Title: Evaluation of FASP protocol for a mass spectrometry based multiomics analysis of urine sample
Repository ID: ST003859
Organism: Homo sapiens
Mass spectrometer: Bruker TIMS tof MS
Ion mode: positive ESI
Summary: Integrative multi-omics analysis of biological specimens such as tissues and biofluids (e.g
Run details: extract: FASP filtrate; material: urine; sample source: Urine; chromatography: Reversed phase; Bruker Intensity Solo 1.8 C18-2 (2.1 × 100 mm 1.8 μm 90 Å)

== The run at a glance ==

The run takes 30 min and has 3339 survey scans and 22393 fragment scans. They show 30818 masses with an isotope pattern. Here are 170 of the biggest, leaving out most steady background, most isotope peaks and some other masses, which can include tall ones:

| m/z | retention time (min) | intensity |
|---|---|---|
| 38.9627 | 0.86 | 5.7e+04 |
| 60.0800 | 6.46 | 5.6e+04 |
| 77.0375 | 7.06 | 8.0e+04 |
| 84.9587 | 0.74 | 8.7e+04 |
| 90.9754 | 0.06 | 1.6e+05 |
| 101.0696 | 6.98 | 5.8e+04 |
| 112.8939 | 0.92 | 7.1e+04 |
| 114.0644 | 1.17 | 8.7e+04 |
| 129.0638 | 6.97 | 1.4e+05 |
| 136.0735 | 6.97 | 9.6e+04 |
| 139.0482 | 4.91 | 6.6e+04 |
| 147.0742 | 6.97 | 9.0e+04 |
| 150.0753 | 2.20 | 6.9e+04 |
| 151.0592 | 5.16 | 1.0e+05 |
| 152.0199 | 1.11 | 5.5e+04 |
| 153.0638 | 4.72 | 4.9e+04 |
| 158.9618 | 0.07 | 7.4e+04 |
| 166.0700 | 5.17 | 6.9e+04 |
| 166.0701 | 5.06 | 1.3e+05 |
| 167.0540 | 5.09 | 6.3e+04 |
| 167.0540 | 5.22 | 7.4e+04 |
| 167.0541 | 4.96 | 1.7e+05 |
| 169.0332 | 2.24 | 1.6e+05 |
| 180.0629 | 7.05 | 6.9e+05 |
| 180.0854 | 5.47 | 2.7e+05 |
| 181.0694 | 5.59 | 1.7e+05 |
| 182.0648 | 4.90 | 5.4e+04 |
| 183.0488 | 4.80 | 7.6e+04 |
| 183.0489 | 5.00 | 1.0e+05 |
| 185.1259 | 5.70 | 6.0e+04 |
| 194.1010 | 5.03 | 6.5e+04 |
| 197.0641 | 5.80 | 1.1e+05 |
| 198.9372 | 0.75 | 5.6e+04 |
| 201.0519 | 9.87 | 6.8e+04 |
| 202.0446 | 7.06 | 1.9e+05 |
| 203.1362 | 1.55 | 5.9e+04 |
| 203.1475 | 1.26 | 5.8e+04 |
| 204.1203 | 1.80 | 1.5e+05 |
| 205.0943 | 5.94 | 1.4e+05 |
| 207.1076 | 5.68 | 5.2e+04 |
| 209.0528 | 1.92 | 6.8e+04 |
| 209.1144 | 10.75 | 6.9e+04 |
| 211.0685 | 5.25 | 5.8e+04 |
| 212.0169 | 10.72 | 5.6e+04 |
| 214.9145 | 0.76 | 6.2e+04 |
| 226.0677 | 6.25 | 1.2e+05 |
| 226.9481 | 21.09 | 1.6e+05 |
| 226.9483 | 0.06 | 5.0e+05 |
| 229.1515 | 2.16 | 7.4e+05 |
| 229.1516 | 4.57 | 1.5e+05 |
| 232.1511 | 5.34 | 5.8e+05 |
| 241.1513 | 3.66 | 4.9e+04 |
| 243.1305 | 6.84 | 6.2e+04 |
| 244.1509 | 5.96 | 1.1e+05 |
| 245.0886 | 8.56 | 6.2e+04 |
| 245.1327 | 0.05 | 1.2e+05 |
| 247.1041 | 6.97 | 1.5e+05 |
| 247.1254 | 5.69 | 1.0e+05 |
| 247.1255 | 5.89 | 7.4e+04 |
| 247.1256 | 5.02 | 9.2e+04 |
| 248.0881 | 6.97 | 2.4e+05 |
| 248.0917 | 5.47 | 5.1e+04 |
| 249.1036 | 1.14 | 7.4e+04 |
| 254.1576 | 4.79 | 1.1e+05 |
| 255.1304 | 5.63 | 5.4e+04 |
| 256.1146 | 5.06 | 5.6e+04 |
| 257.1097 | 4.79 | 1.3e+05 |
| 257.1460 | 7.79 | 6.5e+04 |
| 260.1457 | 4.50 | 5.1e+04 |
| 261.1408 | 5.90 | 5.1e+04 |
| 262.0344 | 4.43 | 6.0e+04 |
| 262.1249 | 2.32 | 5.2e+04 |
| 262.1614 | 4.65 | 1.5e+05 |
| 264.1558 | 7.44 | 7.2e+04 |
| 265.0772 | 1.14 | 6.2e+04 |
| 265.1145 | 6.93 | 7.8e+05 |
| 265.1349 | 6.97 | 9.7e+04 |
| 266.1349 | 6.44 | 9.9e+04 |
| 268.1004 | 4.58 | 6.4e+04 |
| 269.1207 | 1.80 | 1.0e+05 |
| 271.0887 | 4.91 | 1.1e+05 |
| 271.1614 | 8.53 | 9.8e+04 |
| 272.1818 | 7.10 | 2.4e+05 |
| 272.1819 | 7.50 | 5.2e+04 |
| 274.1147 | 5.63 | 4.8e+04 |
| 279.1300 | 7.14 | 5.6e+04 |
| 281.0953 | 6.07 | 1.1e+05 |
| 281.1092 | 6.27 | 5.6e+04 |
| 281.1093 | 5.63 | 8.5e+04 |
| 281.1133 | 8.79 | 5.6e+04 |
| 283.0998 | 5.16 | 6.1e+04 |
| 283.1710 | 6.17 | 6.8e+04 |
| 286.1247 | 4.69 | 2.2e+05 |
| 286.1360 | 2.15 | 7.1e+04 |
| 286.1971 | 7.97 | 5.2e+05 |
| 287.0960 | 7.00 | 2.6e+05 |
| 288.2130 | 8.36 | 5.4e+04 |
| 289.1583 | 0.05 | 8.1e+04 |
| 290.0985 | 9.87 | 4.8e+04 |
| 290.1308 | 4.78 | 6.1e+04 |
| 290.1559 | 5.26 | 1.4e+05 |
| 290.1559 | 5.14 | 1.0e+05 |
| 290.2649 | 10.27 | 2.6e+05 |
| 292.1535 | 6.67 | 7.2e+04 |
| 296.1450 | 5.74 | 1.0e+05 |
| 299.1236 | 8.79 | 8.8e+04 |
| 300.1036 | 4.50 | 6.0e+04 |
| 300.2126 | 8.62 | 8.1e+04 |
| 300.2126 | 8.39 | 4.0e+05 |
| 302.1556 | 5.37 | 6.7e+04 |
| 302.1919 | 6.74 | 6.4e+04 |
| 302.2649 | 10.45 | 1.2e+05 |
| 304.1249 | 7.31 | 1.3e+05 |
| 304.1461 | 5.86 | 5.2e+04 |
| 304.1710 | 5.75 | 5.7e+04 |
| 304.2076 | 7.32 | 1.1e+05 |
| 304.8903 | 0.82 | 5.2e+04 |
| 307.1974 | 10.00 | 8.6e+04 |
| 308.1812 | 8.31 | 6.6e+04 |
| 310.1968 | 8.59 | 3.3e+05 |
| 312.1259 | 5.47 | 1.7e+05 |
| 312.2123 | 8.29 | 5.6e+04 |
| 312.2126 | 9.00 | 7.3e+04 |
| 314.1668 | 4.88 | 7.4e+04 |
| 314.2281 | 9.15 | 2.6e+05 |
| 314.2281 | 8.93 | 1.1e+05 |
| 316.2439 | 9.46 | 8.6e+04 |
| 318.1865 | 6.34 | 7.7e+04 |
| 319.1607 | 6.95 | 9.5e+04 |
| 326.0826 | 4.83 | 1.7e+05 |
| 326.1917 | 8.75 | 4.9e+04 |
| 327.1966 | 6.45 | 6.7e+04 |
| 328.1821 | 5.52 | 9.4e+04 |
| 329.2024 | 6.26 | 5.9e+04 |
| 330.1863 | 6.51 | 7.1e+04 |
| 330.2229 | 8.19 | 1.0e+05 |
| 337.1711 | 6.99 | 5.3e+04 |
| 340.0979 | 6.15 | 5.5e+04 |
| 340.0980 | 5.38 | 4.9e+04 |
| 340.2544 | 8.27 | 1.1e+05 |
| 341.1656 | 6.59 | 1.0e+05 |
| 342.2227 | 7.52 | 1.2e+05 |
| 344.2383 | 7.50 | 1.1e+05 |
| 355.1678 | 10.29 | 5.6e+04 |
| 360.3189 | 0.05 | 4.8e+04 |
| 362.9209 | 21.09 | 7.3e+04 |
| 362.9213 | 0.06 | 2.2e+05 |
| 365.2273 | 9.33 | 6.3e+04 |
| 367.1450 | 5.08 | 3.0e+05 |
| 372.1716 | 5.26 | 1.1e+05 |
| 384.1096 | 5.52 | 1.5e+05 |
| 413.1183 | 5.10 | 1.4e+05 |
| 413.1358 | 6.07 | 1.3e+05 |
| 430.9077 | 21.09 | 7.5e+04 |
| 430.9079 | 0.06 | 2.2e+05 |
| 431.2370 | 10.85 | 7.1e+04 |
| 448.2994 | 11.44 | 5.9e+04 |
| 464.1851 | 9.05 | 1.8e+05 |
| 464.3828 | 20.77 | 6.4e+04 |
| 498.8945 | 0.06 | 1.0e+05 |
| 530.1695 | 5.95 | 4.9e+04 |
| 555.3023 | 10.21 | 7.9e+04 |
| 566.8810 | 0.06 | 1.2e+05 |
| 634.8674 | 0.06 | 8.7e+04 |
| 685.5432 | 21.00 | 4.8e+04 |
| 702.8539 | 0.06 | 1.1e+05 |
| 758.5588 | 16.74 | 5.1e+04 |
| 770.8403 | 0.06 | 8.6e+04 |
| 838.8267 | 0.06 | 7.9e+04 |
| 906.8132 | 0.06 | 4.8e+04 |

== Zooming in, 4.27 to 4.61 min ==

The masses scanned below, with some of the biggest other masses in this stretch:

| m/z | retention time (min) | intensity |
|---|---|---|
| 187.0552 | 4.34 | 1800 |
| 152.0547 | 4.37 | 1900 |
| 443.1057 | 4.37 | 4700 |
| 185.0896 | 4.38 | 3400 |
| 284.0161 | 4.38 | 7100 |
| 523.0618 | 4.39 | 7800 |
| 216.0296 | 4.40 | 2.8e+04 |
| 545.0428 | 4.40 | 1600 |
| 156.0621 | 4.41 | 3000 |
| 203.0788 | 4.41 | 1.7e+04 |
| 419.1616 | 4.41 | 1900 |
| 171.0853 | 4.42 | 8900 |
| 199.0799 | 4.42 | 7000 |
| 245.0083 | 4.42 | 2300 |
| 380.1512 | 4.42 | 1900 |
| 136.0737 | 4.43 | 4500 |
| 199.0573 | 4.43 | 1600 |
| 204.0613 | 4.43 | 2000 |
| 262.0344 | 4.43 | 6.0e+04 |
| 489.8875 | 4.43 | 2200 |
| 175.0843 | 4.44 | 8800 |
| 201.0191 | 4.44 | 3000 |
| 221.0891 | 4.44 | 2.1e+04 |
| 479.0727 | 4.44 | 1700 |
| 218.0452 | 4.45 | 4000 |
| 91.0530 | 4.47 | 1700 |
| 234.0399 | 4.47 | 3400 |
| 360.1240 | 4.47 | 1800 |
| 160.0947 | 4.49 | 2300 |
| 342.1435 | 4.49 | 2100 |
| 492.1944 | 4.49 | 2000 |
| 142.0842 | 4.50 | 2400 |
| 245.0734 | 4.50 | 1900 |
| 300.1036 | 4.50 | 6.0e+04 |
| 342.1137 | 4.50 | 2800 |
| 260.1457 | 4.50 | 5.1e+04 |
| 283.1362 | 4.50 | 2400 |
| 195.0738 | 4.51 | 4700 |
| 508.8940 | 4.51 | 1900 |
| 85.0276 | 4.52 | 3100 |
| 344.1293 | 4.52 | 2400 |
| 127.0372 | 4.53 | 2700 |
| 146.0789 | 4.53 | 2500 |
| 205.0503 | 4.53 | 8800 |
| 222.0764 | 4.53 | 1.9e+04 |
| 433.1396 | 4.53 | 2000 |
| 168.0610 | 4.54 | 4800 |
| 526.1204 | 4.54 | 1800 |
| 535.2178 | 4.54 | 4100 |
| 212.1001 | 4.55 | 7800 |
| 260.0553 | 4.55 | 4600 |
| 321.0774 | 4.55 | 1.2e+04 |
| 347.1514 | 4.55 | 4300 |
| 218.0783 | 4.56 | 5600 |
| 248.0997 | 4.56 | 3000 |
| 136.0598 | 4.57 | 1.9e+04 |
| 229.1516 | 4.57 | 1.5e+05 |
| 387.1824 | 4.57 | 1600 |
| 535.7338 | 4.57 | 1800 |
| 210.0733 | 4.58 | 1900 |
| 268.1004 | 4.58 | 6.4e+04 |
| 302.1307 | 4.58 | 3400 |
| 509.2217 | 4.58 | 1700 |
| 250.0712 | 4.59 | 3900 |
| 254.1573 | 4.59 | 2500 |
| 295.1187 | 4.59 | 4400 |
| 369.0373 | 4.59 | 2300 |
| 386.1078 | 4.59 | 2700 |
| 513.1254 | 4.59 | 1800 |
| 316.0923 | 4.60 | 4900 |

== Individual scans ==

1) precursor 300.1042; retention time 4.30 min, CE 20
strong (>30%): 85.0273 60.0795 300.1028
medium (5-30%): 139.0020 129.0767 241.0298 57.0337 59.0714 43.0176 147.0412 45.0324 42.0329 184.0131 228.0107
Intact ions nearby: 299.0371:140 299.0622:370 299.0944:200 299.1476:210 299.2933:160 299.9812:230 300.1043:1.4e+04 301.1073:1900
C13H18NO7+; most likely C13H17NO7 as [M+H]+. No structure assigned. Confidence 0.91.
Annotated peaks:
  m/z 300.1028 C13H18NO7+ (precursor)
  m/z 228.0107 C8H6NO7+ loss of C5H12
  m/z 85.0273 C4H5O2+
  m/z 60.0795 C3H10N+
  m/z 57.0337 C3H5O+
  m/z 45.0324 C2H5O+
  m/z 43.0176 C2H3O+
  m/z 42.0329 C2H4N+

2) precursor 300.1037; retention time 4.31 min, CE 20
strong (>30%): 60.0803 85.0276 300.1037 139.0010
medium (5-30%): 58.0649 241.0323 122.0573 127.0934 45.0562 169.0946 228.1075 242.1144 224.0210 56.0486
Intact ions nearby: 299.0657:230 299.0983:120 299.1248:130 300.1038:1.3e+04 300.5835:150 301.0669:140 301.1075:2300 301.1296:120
C13H18NO7+; most likely C13H17NO7 as [M+H]+. No structure assigned. Confidence 0.91.
Annotated peaks:
  m/z 300.1037 C13H18NO7+ (precursor)
  m/z 241.0323 C10H9O7+ loss of C3H9N
  m/z 85.0276 C4H5O2+
  m/z 60.0803 C3H10N+
  m/z 58.0649 C3H8N+
  m/z 56.0486 C3H6N+

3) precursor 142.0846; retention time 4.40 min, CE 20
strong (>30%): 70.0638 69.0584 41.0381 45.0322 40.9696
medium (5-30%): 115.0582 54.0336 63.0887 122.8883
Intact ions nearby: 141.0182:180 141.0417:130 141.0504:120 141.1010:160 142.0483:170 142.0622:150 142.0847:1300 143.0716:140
The ion is C7H12NO2+. This scan alone may not settle the call. Confidence 0.93.
Annotated peaks:
  m/z 70.0638 C4H8N+ loss of C3H4O2
  m/z 54.0336 C3H4N+ loss of C4H8O2
  m/z 45.0322 C2H5O+ loss of C5H7NO
  m/z 41.0381 C3H5+ loss of C4H7NO2

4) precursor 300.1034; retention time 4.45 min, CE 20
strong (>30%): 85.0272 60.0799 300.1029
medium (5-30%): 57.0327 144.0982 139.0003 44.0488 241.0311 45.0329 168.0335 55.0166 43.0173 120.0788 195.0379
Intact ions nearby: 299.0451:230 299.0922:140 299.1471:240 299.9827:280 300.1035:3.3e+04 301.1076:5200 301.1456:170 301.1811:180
C13H18NO7+; most likely C13H17NO7 as [M+H]+. No structure assigned. Confidence 0.93.
Annotated peaks:
  m/z 300.1029 C13H18NO7+ (precursor)
  m/z 241.0311 C10H9O7+ loss of C3H9N
  m/z 120.0788 C8H10N+ loss of C5H8O7
  m/z 85.0272 C4H5O2+
  m/z 60.0799 C3H10N+
  m/z 57.0327 C3H5O+
  m/z 55.0166 C3H3O+
  m/z 45.0329 C2H5O+
  m/z 44.0488 C2H6N+
  m/z 43.0173 C2H3O+

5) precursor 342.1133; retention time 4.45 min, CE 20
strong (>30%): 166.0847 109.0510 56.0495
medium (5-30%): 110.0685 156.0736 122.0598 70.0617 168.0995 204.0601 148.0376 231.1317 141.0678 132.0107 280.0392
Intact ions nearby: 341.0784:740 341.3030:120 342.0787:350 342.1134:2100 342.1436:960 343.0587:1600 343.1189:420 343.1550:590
Neutral losses: C6H8O6 to 166.0847. By mass alone: 56.0495 C3H6N+.

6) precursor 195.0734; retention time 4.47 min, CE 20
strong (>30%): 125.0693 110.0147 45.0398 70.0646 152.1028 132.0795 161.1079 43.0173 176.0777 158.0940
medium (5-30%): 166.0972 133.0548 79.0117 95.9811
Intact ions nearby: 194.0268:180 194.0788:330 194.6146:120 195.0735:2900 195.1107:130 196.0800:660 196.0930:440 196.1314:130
By mass alone: 70.0646 C4H8N+, 43.0173 C2H3O+. Often a marker: 70.0646 (proline immonium); isomers are possible.

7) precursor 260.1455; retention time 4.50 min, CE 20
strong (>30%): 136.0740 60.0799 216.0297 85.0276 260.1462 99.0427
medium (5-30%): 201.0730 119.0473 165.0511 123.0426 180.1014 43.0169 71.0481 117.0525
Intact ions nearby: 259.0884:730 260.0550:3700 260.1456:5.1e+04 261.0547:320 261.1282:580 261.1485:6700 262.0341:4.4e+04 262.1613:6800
A weak lead: CAR 5:1;O, C12H21NO5, [M+H]+. Confidence 0.68.
Annotated peaks:
  m/z 260.1462 C12H22NO5+ (precursor)
  m/z 201.0730 C9H13O5+ loss of C3H9N
  m/z 180.1014 C10H14NO2+
  m/z 136.0740 C8H10NO+
  m/z 123.0426 C7H7O2+
  m/z 119.0473 C8H7O+
  m/z 117.0525 C5H9O3+ loss of C7H13NO2
  m/z 99.0427 C5H7O2+ loss of C7H15NO3
  m/z 85.0276 C4H5O2+ loss of C8H17NO3
  m/z 71.0481 C4H7O+ loss of C8H15NO4
  m/z 60.0799 C3H10N+
  m/z 43.0169 C2H3O+

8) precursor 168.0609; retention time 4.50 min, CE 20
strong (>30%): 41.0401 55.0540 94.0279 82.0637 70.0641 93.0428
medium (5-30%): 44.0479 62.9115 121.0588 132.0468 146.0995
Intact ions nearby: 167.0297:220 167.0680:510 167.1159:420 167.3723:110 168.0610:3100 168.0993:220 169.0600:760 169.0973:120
By mass alone: 70.0641 C4H8N+, 55.0540 C4H7+, 44.0479 C2H6N+, 41.0401 C3H5+. Often a marker: 70.0641 (proline immonium); isomers are possible.

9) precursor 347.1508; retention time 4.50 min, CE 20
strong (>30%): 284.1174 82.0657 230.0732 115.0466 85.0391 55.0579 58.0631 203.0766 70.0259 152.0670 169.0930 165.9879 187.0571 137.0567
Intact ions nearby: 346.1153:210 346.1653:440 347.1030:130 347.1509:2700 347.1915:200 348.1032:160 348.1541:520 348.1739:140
By mass alone: 85.0391 C3H5N2O+, 82.0657 C5H8N+, 58.0631 C3H8N+.

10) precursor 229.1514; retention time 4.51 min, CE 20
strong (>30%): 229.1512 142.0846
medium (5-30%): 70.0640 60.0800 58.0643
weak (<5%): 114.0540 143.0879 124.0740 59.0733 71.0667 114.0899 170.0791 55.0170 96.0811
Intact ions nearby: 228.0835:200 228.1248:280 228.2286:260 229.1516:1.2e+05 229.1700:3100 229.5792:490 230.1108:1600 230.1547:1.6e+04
Ion formula probably C11H21N2O3+. Confidence 0.65.
Annotated peaks:
  m/z 229.1512 C11H21N2O3+ (precursor)
  m/z 170.0791 C8H12NO3+ loss of C3H9N
  m/z 142.0846 C7H12NO2+ loss of C4H9NO
  m/z 124.0740 C7H10NO+ loss of C4H11NO2
  m/z 114.0899 C6H12NO+ loss of C5H9NO2
  m/z 114.0540 C5H8NO2+ loss of C6H13NO
  m/z 70.0640 C4H8N+ loss of C7H13NO3
  m/z 60.0800 C3H10N+ loss of C8H11NO3
  m/z 58.0643 C3H8N+ loss of C8H13NO3
  m/z 55.0170 C3H3O+ loss of C8H18N2O2

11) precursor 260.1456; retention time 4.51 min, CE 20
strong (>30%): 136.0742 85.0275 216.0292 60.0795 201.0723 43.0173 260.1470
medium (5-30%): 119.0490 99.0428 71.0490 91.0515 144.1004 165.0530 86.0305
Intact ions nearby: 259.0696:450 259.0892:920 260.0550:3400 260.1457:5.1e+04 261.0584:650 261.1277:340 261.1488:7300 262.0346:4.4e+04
A weak lead: CAR 5:1;O, C12H21NO5, [M+H]+. Confidence 0.67.
Annotated peaks:
  m/z 260.1470 C12H22NO5+ (precursor)
  m/z 165.0530 C9H9O3+
  m/z 144.1004 C7H14NO2+ loss of C5H8O3
  m/z 136.0742 C8H10NO+
  m/z 119.0490 C8H7O+
  m/z 99.0428 C5H7O2+ loss of C7H15NO3
  m/z 85.0275 C4H5O2+ loss of C8H17NO3
  m/z 71.0490 C4H7O+ loss of C8H15NO4
  m/z 60.0795 C3H10N+
  m/z 43.0173 C2H3O+

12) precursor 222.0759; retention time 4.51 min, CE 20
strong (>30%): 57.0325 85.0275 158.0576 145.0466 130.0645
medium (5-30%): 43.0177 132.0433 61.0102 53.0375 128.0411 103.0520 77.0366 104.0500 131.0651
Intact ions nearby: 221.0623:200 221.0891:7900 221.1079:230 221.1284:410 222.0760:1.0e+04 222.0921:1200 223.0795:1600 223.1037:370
Ion formula probably C8H16NO4S+. This spectrum alone may not be enough to confirm it. Confidence 0.66.
Annotated peaks:
  m/z 103.0520 C8H7+
  m/z 85.0275 C4H5O2+ loss of C4H11NO2S
  m/z 77.0366 C6H5+
  m/z 61.0102 C2H5S+ loss of C6H11NO4
  m/z 57.0325 C3H5O+ loss of C5H11NO3S
  m/z 53.0375 C4H5+ loss of C4H11NO4S
  m/z 43.0177 C2H3O+ loss of C6H13NO3S

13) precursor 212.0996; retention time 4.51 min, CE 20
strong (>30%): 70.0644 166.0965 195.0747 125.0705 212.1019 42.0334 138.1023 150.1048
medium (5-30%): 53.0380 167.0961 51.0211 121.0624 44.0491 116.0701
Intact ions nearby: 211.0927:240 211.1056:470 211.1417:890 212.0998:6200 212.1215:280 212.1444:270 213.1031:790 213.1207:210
Ion formula probably C9H14N3O3+. This scan alone may not settle the call. Confidence 0.89.
Annotated peaks:
  m/z 212.1019 C9H14N3O3+ (precursor)
  m/z 195.0747 C9H11N2O3+ loss of NH3
  m/z 166.0965 C8H12N3O+ loss of CH2O2
  m/z 138.1023 C7H12N3+ loss of C2H2O3
  m/z 125.0705 C6H9N2O+ loss of C3H5NO2
  m/z 116.0701 C5H10NO2+ loss of C4H4N2O
  m/z 70.0644 C4H8N+ loss of C5H6N2O3
  m/z 53.0380 C4H5+ loss of C5H9N3O3
  m/z 51.0211 C4H3+ loss of C5H11N3O3
  m/z 44.0491 C2H6N+ loss of C7H8N2O3
  m/z 42.0334 C2H4N+ loss of C7H10N2O3

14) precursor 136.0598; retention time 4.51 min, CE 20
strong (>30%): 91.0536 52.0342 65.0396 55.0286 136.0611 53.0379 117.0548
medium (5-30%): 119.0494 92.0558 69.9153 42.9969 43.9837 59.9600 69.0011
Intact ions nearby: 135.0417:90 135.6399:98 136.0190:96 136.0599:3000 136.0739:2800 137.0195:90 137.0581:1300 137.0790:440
The ion is C5H6N5+. This scan alone may not settle the call. Some main peaks are unassigned, so the spectrum may be mixed. The spectrum may be mixed.

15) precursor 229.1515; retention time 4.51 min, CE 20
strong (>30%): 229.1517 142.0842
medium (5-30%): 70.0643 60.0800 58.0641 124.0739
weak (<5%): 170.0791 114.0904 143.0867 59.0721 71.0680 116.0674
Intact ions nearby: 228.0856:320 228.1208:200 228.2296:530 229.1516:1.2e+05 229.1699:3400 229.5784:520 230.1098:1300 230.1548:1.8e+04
[M]+ of C11H21N2O3; best candidate, uncertain: Tmap, CC(C(=O)N1CCCC1C(=O)[O-])[N+](C)(C)C. Confidence 0.70. Likely class: Carboxylic acids and derivatives.
Possible structures for C11H20N2O3 [M]+ (probability):
  Tmap, CC(C(=O)N1CCCC1C(=O)[O-])[N+](C)(C)C: 70%
  something else: 30%
Annotated peaks:
  m/z 229.1517 C11H21N2O3+ (precursor)
  m/z 170.0791 C8H12NO3+ loss of C3H9N
  m/z 142.0842 C7H12NO2+ loss of C4H9NO
  m/z 124.0739 C7H10NO+ loss of C4H11NO2
  m/z 114.0904 C6H12NO+ loss of C5H9NO2
  m/z 70.0643 C4H8N+ loss of C7H13NO3
  m/z 60.0800 C3H10N+ loss of C8H11NO3
  m/z 58.0641 C3H8N+ loss of C8H13NO3

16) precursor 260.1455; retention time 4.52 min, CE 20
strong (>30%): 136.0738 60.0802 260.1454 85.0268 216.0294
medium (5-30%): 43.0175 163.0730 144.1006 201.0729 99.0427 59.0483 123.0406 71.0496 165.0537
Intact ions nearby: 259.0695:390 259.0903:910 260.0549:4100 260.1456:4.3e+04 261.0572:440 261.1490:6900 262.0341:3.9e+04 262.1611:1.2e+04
A weak lead: CAR 5:1;O, C12H21NO5, [M+H]+. Confidence 0.67.
Annotated peaks:
  m/z 260.1454 C12H22NO5+ (precursor)
  m/z 201.0729 C9H13O5+ loss of C3H9N
  m/z 165.0537 C9H9O3+
  m/z 163.0730 C10H11O2+
  m/z 144.1006 C7H14NO2+ loss of C5H8O3
  m/z 136.0738 C8H10NO+
  m/z 99.0427 C5H7O2+ loss of C7H15NO3
  m/z 85.0268 C4H5O2+ loss of C8H17NO3
  m/z 71.0496 C4H7O+ loss of C8H15NO4
  m/z 60.0802 C3H10N+
  m/z 59.0483 C3H7O+
  m/z 43.0175 C2H3O+

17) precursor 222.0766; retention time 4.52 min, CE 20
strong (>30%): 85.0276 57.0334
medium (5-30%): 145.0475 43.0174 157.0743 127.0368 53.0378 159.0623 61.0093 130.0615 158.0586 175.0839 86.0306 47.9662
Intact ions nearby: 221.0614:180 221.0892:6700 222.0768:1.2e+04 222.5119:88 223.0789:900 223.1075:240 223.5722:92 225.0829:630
Ranked ion formulas (unconfirmed): C8H16NO4S+, score 0.55; C11H12NO4+, score 0.27. If C8H16NO4S+: assigned product ions: 145.0475 C6H9O4+, 127.0368 C6H7O3+, 85.0276 C4H5O2+, 61.0093 C2H5S+, 57.0334 C3H5O+, 53.0378 C4H5+, 43.0174 C2H3O+.

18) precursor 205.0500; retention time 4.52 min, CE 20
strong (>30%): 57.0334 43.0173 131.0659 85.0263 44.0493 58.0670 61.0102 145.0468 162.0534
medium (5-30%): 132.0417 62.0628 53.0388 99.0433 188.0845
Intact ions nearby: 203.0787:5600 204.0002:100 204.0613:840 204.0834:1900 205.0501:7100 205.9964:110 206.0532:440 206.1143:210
By mass alone: 57.0334 C3H5O+, 53.0388 C4H5+, 44.0493 C2H6N+, 43.0173 C2H3O+.

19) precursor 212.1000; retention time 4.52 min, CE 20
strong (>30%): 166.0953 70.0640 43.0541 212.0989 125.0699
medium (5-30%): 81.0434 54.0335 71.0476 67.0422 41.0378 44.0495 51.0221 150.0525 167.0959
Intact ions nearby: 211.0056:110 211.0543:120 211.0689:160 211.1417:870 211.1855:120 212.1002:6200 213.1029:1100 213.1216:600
Ion formula probably C9H14N3O3+. This scan alone may not settle the call. Confidence 0.89.
Annotated peaks:
  m/z 166.0953 C8H12N3O+ loss of CH2O2
  m/z 150.0525 C8H8NO2+ loss of CH6N2O
  m/z 125.0699 C6H9N2O+ loss of C3H5NO2
  m/z 81.0434 C4H5N2+ loss of C5H9NO3
  m/z 70.0640 C4H8N+ loss of C5H6N2O3
  m/z 54.0335 C3H4N+ loss of C6H10N2O3
  m/z 51.0221 C4H3+ loss of C5H11N3O3
  m/z 44.0495 C2H6N+ loss of C7H8N2O3
  m/z 43.0541 C3H7+ loss of C6H7N3O3
  m/z 41.0378 C3H5+ loss of C6H9N3O3

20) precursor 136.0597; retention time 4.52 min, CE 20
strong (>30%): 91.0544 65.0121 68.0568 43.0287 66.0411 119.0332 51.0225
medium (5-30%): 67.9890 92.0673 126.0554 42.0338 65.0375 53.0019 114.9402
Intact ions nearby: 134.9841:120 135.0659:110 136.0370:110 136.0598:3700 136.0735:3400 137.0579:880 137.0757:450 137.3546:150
The ion is C5H6N5+. This scan alone may not settle the call. Some main peaks are unassigned, so the spectrum may be mixed.

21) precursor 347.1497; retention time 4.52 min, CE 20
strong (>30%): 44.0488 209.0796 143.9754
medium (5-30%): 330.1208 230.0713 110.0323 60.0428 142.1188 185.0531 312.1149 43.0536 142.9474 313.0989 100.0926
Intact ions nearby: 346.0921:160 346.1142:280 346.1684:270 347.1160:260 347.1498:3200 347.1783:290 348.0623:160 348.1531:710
Neutral losses: NH3 to 330.1208, H2O + NH3 to 312.1149. By mass alone: 60.0428 C2H6NO+, 44.0488 C2H6N+, 43.0536 C3H7+.

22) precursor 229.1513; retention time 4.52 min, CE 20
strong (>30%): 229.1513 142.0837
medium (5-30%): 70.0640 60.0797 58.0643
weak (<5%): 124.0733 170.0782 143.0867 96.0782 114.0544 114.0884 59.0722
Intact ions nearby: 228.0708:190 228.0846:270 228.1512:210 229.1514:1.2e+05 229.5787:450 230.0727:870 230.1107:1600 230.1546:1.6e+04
[M]+ of C11H21N2O3; best candidate, uncertain: Tmap, CC(C(=O)N1CCCC1C(=O)[O-])[N+](C)(C)C. Confidence 0.70. Likely class: Carboxylic acids and derivatives.
Possible structures for C11H20N2O3 [M]+ (probability):
  Tmap, CC(C(=O)N1CCCC1C(=O)[O-])[N+](C)(C)C: 70%
  something else: 30%
Annotated peaks:
  m/z 229.1513 C11H21N2O3+ (precursor)
  m/z 142.0837 C7H12NO2+ loss of C4H9NO
  m/z 124.0733 C7H10NO+ loss of C4H11NO2
  m/z 114.0544 C5H8NO2+ loss of C6H13NO
  m/z 70.0640 C4H8N+ loss of C7H13NO3
  m/z 60.0797 C3H10N+ loss of C8H11NO3
  m/z 58.0643 C3H8N+ loss of C8H13NO3

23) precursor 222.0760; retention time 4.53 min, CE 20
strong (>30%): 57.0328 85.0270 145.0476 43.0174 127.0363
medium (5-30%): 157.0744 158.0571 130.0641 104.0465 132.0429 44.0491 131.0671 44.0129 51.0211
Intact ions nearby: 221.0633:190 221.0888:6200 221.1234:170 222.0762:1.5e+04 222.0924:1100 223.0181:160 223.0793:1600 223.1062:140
Ion formula probably C8H16NO4S+. This spectrum alone may not be enough to confirm it. Confidence 0.52.
Annotated peaks:
  m/z 145.0476 C6H9O4+ loss of C2H7NS
  m/z 85.0270 C4H5O2+ loss of C4H11NO2S
  m/z 57.0328 C3H5O+ loss of C5H11NO3S
  m/z 51.0211 C4H3+
  m/z 43.0174 C2H3O+ loss of C6H13NO3S

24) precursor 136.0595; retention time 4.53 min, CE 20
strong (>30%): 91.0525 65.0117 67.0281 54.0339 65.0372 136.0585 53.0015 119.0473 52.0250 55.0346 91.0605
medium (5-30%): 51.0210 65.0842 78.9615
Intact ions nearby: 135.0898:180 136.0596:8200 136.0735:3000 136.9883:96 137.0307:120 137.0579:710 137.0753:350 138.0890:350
The ion is C5H6N5+. This scan alone may not settle the call. Some main peaks are unassigned, so the spectrum may be mixed.

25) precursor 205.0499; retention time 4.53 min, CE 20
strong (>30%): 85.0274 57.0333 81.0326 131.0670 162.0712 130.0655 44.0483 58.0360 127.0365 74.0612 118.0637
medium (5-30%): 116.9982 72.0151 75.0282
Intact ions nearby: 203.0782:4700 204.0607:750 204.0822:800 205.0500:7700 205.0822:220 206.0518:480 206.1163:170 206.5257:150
By mass alone: 74.0612 C3H8NO+, 57.0333 C3H5O+, 44.0483 C2H6N+.

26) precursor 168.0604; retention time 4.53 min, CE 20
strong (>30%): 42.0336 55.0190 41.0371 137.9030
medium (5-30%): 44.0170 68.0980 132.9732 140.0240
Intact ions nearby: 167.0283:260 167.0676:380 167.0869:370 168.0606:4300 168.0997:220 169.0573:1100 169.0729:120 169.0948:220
By mass alone: 42.0336 C2H4N+, 41.0371 C3H5+.

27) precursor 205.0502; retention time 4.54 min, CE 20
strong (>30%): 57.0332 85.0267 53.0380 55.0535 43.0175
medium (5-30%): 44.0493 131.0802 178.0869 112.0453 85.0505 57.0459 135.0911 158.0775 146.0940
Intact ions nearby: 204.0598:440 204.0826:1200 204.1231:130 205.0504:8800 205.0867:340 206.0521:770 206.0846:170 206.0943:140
By mass alone: 57.0459 C2H5N2+, 57.0332 C3H5O+, 55.0535 C4H7+, 44.0493 C2H6N+, 43.0175 C2H3O+.

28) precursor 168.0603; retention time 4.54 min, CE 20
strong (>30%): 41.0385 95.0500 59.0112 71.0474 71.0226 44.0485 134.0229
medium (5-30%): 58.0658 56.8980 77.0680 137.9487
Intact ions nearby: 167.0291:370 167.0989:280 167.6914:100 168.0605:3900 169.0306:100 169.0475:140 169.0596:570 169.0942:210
By mass alone: 59.0112 C2H3O2+, 44.0485 C2H6N+, 41.0385 C3H5+.

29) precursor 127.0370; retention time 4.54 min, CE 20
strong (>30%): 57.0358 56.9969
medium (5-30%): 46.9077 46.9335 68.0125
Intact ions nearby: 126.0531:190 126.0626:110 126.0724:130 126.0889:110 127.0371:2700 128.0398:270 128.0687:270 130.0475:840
The ion is C6H7O3+. This scan alone may not settle the call. Some main peaks are unassigned, so the spectrum may be mixed.

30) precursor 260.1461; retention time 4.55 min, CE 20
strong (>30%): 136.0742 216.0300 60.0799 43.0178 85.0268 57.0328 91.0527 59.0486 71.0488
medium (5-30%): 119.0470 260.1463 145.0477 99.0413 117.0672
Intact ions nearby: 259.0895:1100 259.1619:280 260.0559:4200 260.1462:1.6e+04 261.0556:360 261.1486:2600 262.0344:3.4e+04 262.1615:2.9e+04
A weak lead: CAR 5:1;O, C12H21NO5, [M+H]+. Confidence 0.66.
Annotated peaks:
  m/z 260.1463 C12H22NO5+ (precursor)
  m/z 145.0477 C6H9O4+ loss of C6H13NO
  m/z 136.0742 C8H10NO+
  m/z 119.0470 C8H7O+
  m/z 91.0527 C7H7+
  m/z 85.0268 C4H5O2+ loss of C8H17NO3
  m/z 71.0488 C4H7O+ loss of C8H15NO4
  m/z 60.0799 C3H10N+
  m/z 59.0486 C3H7O+
  m/z 57.0328 C3H5O+
  m/z 43.0178 C2H3O+

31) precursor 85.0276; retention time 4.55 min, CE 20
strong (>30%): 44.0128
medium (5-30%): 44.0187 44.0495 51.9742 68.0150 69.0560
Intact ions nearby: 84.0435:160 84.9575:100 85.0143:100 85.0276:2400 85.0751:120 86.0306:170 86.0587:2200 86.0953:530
Ion formula probably C4H5O2+. May be an in-source fragment. Some main peaks are unassigned, so the spectrum may be mixed.

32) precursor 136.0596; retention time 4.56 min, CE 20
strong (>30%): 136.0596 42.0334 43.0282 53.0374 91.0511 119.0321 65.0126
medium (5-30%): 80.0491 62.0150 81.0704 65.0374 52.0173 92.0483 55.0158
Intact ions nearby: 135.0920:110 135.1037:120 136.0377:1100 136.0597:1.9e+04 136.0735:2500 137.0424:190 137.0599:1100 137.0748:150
Ion formula probably C5H6N5+. This scan alone may not settle the call. Confidence 0.88.
Annotated peaks:
  m/z 136.0596 C5H6N5+ (precursor)
  m/z 65.0126 C3HN2+ loss of C2H5N3
  m/z 52.0173 C3H2N+ loss of C2H4N4
  m/z 42.0334 C2H4N+ loss of C3H2N4

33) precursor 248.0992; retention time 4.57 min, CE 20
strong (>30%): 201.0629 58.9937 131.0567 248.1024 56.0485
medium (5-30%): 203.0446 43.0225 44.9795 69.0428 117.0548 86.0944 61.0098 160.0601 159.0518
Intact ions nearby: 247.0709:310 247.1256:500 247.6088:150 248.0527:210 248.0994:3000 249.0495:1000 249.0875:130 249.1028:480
By mass alone: 86.0944 C5H12N+, 69.0428 C3H5N2+, 56.0485 C3H6N+. Often a marker: 86.0944 (leucine or isoleucine immonium); isomers are possible.

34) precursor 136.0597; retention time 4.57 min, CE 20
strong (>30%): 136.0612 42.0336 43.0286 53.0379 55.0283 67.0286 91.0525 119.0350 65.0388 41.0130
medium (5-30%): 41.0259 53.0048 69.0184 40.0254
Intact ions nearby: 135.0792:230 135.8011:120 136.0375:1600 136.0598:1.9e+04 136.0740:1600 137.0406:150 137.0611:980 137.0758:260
Ion formula probably C5H6N5+. Confidence 0.69.
Annotated peaks:
  m/z 136.0612 C5H6N5+ (precursor)
  m/z 119.0350 C5H3N4+ loss of NH3
  m/z 67.0286 C3H3N2+ loss of C2H3N3
  m/z 55.0283 C2H3N2+ loss of C3H3N3
  m/z 42.0336 C2H4N+ loss of C3H2N4

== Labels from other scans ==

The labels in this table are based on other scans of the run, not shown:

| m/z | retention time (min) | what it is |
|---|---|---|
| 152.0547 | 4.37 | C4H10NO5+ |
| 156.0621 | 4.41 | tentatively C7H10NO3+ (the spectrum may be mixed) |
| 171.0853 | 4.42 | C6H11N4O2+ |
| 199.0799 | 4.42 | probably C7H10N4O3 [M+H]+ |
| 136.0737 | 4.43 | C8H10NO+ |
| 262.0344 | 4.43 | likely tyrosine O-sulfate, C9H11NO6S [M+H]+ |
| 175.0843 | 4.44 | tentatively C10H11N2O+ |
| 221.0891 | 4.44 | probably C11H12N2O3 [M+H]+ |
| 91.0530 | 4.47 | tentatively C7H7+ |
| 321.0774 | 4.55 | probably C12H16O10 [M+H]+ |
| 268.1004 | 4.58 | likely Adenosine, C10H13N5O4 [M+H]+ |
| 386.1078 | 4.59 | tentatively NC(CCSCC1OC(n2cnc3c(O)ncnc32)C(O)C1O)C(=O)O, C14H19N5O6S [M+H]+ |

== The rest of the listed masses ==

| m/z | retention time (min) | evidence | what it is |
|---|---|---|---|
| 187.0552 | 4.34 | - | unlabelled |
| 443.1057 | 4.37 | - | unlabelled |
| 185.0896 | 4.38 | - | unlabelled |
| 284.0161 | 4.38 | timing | probably [M+Na]+ of the molecule that gives 262.0344 (likely tyrosine O-sulfate) |
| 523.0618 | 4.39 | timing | probably [2M+H]+ of the molecule that gives 262.0344 (likely tyrosine O-sulfate) |
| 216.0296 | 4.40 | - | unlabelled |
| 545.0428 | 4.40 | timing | probably [2M+Na]+ of the molecule that gives 262.0344 (likely tyrosine O-sulfate) |
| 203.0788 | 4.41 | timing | probably [M+H-H2O]+ of the molecule that gives 221.0891 (C11H12N2O3) |
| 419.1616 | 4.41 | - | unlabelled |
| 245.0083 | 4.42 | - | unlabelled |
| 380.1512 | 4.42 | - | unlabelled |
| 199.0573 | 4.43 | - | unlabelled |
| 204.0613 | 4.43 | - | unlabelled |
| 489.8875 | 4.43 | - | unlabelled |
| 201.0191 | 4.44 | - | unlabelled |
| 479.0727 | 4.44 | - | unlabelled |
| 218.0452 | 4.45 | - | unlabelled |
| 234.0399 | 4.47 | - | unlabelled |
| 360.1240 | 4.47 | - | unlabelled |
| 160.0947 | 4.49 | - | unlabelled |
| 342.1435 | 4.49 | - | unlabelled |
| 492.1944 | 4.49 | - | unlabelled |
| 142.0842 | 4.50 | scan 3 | probably C7H12NO2+ |
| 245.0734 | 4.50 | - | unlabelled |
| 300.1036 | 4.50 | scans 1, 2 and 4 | probably C13H17NO7 [M+H]+ |
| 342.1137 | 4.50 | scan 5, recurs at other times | unlabelled (perhaps background, or a peak's tail) |
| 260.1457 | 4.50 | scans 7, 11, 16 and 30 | tentatively CAR 5:1;O, C12H21NO5 [M+H]+ |
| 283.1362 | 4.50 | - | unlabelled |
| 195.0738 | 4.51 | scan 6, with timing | probably an in-source fragment of the molecule that gives 212.1001 (tentatively C9H14N3O3+) |
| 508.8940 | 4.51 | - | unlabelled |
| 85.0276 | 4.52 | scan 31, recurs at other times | tentatively C4H5O2+ (the spectrum may be mixed) (perhaps background, or a peak's tail) |
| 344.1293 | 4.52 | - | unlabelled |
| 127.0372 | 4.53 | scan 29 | probably C6H7O3+ (the spectrum may be mixed) |
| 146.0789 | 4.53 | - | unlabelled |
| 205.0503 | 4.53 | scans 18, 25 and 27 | unlabelled |
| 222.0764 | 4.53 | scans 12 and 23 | tentatively C8H16NO4S+ |
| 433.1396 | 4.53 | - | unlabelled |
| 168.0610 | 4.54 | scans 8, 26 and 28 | unlabelled |
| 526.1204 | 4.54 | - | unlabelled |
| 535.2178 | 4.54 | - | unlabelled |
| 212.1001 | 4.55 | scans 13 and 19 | tentatively C9H14N3O3+ |
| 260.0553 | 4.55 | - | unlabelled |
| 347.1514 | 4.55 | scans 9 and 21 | unlabelled |
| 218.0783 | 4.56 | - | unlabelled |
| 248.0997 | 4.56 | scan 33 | unlabelled |
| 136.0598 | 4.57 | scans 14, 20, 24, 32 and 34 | probably C5H6N5+ (the spectrum may be mixed) |
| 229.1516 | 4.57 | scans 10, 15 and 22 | tentatively Tmap, C11H21N2O3 [M]+ |
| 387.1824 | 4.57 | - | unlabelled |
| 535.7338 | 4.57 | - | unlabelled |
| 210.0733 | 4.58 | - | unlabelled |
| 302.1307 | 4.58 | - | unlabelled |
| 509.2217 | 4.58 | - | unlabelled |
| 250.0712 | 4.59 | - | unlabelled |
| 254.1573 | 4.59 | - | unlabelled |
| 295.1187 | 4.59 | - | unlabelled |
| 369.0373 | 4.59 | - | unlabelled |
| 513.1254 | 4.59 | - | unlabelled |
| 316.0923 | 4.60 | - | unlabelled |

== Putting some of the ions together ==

- At 4.43 min, 4 masses probably come from one molecule, likely tyrosine O-sulfate (C9H11NO6S): 262.0344 [M+H]+, 284.0161 [M+Na]+, 523.0618 [2M+H]+ and 545.0428 [2M+Na]+.
- At 4.44 min, 2 masses probably come from one molecule, C11H12N2O3: 221.0891 [M+H]+ and 203.0788 [M+H-H2O]+.